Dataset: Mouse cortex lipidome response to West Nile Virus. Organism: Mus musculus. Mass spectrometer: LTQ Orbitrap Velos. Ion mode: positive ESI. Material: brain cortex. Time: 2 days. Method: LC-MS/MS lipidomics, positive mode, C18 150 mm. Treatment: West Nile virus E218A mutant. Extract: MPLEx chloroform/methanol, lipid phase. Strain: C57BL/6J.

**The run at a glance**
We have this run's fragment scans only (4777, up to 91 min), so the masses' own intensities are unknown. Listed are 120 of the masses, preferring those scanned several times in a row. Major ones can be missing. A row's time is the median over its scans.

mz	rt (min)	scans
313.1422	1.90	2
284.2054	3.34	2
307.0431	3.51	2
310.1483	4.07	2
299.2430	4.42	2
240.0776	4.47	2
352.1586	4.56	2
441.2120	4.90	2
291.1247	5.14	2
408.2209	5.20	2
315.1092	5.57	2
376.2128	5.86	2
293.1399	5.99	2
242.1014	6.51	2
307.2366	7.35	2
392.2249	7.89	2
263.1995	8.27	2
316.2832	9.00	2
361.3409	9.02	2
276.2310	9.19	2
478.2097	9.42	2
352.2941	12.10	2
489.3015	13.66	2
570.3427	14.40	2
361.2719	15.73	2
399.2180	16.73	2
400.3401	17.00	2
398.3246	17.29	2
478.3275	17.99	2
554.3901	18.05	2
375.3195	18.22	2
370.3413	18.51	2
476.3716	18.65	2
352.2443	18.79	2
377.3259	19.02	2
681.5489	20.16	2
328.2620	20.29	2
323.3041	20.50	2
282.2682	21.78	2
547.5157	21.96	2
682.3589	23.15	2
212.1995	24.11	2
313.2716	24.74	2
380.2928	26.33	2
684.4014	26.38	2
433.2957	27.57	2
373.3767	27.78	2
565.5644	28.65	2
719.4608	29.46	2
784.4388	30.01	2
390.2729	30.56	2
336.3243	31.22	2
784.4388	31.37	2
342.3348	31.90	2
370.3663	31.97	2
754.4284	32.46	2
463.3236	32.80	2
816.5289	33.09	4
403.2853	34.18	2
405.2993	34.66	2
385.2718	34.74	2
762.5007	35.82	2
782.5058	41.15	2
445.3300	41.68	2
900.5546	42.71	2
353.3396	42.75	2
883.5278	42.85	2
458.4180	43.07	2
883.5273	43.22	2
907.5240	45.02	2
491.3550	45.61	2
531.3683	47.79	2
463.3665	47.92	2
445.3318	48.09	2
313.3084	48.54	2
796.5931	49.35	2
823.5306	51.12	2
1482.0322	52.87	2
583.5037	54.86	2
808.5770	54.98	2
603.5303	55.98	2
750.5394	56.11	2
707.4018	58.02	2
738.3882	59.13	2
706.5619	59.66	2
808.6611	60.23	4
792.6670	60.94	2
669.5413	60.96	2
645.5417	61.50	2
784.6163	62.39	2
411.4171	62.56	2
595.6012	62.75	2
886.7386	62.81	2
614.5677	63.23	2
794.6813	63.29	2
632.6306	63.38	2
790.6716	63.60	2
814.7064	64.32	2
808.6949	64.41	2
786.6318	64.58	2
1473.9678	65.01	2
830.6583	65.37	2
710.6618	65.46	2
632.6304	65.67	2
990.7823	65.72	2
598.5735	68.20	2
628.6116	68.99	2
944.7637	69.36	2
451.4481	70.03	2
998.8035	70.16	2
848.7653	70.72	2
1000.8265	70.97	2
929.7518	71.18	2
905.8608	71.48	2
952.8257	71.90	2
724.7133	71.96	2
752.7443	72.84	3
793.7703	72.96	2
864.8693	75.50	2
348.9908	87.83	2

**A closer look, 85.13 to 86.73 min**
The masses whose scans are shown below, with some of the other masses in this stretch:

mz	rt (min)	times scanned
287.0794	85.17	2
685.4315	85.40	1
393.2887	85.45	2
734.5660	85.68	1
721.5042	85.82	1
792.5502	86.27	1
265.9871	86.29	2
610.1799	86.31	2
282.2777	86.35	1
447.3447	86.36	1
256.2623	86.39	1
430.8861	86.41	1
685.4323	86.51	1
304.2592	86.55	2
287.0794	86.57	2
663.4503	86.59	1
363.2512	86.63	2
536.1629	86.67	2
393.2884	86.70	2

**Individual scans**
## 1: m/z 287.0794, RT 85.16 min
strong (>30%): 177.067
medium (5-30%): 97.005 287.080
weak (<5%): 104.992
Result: Best ion formula, uncertain: C9H21O6P2+. Confidence 0.67.
Peaks: 97.005 CH6O3P+ | 177.067 C7H14O3P+ | 287.080 C9H21O6P2+ precursor
Structure candidates for C9H20O6P2 [M+H]+, most likely first: CCC1(COP(C)(=O)OC)COP(C)(=O)OC1: 29% | none of these: 71%

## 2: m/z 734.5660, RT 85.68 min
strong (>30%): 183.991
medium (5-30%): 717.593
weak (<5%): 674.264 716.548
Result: The ion is C40H81NO8P+. Confidence 0.93.
Peaks: 183.991 C7H5O4P+•

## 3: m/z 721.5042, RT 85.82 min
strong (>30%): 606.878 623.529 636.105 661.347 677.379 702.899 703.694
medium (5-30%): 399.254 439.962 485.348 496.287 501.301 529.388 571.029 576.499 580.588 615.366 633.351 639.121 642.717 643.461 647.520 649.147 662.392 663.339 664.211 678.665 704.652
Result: Precursor loses C6H6 to 643.461, H3PO4 to 623.529.

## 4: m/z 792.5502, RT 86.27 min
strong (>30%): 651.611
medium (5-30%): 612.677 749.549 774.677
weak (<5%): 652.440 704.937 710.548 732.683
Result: Best ion formula, uncertain: C45H79NO8P+. This scan alone may not settle the call. Some main peaks are unassigned, so the spectrum may be mixed.

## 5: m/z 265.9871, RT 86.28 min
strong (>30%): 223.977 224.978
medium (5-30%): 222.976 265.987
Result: Reads as inorganic or metal-containing ion. Confidence 0.80.

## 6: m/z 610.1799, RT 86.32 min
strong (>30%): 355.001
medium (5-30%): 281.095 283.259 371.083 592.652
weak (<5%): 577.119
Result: Reads as siloxane background ion. This scan alone may not settle the call. Confidence 0.93.

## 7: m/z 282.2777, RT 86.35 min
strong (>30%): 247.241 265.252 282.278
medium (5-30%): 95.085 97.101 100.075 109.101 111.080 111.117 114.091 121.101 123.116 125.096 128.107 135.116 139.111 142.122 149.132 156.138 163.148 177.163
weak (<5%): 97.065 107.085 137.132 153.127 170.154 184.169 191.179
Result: Tentatively the lipid FA 18:1 amide (C18H35NO, [M+H]+). Confidence 0.53.
Peaks: 95.085 C7H11+ | 97.065 C6H9O+ | 97.101 C7H13+ | 100.075 C5H10NO+ | 107.085 C8H11+ | 109.101 C8H13+ | 111.080 C7H11O+ | 111.117 C8H15+ | 114.091 C6H12NO+ | 121.101 C9H13+ | 123.116 C9H15+ | 125.096 C8H13O+ | 128.107 C7H14NO+ | 135.116 C10H15+ | 137.132 C10H17+ | 139.111 C9H15O+ | 142.122 C8H16NO+ | 149.132 C11H17+ | 153.127 C10H17O+ | 156.138 C9H18NO+ | 170.154 C10H20NO+ | 184.169 C11H22NO+ loss of C7H14 | 247.241 C18H31+ loss of H2O + NH3 | 265.252 C18H33O+ loss of NH3 | 282.278 C18H36NO+ precursor

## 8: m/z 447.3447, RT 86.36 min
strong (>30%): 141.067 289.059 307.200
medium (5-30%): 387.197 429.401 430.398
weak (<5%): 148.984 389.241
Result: Best ion formula, uncertain: C28H47O4+. This scan alone may not settle the call. Some main peaks are unassigned, so the spectrum may be mixed.

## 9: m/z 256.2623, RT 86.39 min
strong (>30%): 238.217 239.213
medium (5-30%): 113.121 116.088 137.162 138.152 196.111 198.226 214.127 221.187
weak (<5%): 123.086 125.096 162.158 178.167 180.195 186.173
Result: Best ion formula, uncertain: C16H34NO+.

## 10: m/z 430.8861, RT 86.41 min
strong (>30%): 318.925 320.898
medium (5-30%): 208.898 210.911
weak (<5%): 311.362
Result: Reads as inorganic or metal-containing ion. This scan alone may not settle the call. Confidence 0.78.

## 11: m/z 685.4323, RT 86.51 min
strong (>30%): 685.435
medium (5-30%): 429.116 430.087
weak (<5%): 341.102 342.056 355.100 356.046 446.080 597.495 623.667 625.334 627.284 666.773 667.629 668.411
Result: The ion is C42H63NaO4P+. This ion alone may not settle the call.

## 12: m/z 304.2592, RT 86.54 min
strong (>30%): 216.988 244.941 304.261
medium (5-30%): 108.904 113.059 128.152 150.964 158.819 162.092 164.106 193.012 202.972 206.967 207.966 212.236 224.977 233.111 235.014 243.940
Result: The ion is C18H35NNaO+. This ion alone may not settle the call.

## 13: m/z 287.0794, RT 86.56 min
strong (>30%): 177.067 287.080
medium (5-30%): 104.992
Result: Best ion formula, uncertain: C9H21O6P2+. Confidence 0.67.
Peaks: 177.067 C7H14O3P+ | 287.080 C9H21O6P2+ precursor
Structure candidates for C9H20O6P2 [M+H]+, most likely first: CCC1(COP(C)(=O)OC)COP(C)(=O)OC1: 29% | none of these: 71%

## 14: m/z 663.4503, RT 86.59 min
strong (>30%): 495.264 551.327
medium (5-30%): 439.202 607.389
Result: Likely Tris(2,4-di-tert-butylphenyl)phosphate, CC(C)(C)c1ccc(OP(=O)(Oc2ccc(C(C)(C)C)cc2C(C)(C)C)Oc2ccc(C(C)(C)C)cc2C(C)(C)C)c(C(C)(C)C)c1 (C42H63O4P, [M+H]+). Confidence 0.80. Class: Organic phosphoric acids and derivatives.
Peaks: 439.202 C26H32O4P+ | 495.264 C30H40O4P+ | 551.327 C34H48O4P+ | 607.389 C38H56O4P+ loss of C4H8
Structure candidates for C42H63O4P [M+H]+, most likely first: Tris(2,4-di-tert-butylphenyl)phosphate, CC(C)(C)c1ccc(OP(=O)(Oc2ccc(C(C)(C)C)cc2C(C)(C)C)Oc2ccc(C(C)(C)C)cc2C(C)(C)C)c(C(C)(C)C)c1: 80% | tris(3,5-ditert-butylphenyl) phosphate, CC(C)(C)c1cc(OP(=O)(Oc2cc(C(C)(C)C)cc(C(C)(C)C)c2)Oc2cc(C(C)(C)C)cc(C(C)(C)C)c2)cc(C(C)(C)C)c1: 4% | none of these: 16%

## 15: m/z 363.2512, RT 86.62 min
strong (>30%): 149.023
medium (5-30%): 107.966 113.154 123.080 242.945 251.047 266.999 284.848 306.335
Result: Tentatively Diheptyl phthalate, CCCCCCCOC(=O)c1ccccc1C(=O)OCCCCCCC or a related isomer (C22H34O4, [M+H]+). Confidence 0.66. Class: Benzene and substituted derivatives.
Peaks: 123.080 C8H11O+ | 149.023 C8H5O3+
Structure candidates for C22H34O4 [M+H]+, most likely first: Diheptyl phthalate, CCCCCCCOC(=O)c1ccccc1C(=O)OCCCCCCC: 30% | Diisoheptyl phthalate, CC(C)CCCCOC(=O)c1ccccc1C(=O)OCCCCC(C)C: 6% | none of these: 64%

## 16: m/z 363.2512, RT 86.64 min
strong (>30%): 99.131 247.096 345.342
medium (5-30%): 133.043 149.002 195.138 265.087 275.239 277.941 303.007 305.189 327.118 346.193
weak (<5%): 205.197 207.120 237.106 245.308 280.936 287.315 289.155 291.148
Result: The ion is C22H35O4+. This scan alone may not settle the call. Some main peaks are unassigned, so the spectrum may be mixed.

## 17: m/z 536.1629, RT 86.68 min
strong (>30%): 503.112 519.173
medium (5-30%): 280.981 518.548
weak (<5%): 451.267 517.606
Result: Reads as siloxane background ion. This scan alone may not settle the call. Confidence 0.93.

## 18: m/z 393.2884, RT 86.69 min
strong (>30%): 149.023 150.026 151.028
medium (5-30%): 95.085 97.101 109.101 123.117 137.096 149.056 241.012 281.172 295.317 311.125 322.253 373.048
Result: Low-mass fragments fit 137.096 C9H13O+, 123.117 C9H15+, 109.101 C8H13+, 97.101 C7H13+, 95.085 C7H11+.

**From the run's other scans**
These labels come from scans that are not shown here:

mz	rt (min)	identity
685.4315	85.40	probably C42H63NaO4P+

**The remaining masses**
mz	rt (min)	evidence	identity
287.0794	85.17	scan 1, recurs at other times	tentatively C9H21O6P2+ (perhaps background, or a peak's tail)
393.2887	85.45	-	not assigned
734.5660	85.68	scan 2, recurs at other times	C40H81NO8P+ (perhaps background, or a peak's tail)
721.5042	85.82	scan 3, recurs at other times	not assigned (perhaps background, or a peak's tail)
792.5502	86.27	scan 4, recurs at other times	tentatively C45H79NO8P+ (the spectrum may be mixed) (perhaps background, or a peak's tail)
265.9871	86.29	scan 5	probably an inorganic or metal-containing ion
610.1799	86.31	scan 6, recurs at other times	probably a siloxane background ion (perhaps background, or a peak's tail)
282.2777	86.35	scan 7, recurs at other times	tentatively FA 18:1 amide, C18H35NO [M+H]+, usually a lab contaminant (perhaps background, or a peak's tail)
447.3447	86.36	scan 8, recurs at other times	tentatively C28H47O4+ (the spectrum may be mixed) (perhaps background, or a peak's tail)
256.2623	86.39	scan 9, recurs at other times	tentatively C16H34NO+ (perhaps background, or a peak's tail)
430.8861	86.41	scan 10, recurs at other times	probably an inorganic or metal-containing ion (perhaps background, or a peak's tail)
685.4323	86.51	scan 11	probably C42H63NaO4P+
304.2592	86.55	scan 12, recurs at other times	probably C18H35NNaO+ (perhaps background, or a peak's tail)
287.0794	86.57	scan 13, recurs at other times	tentatively C9H21O6P2+ (perhaps background, or a peak's tail)
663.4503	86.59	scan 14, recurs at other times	likely Tris(2,4-di-tert-butylphenyl)phosphate, C42H63O4P [M+H]+, usually a lab contaminant (perhaps background, or a peak's tail)
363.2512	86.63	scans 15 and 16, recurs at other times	tentatively Diheptyl phthalate or an isomer, C22H34O4 [M+H]+, usually a lab contaminant (perhaps background, or a peak's tail)
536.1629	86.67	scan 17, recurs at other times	probably a siloxane background ion (perhaps background, or a peak's tail)
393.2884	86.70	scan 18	not assigned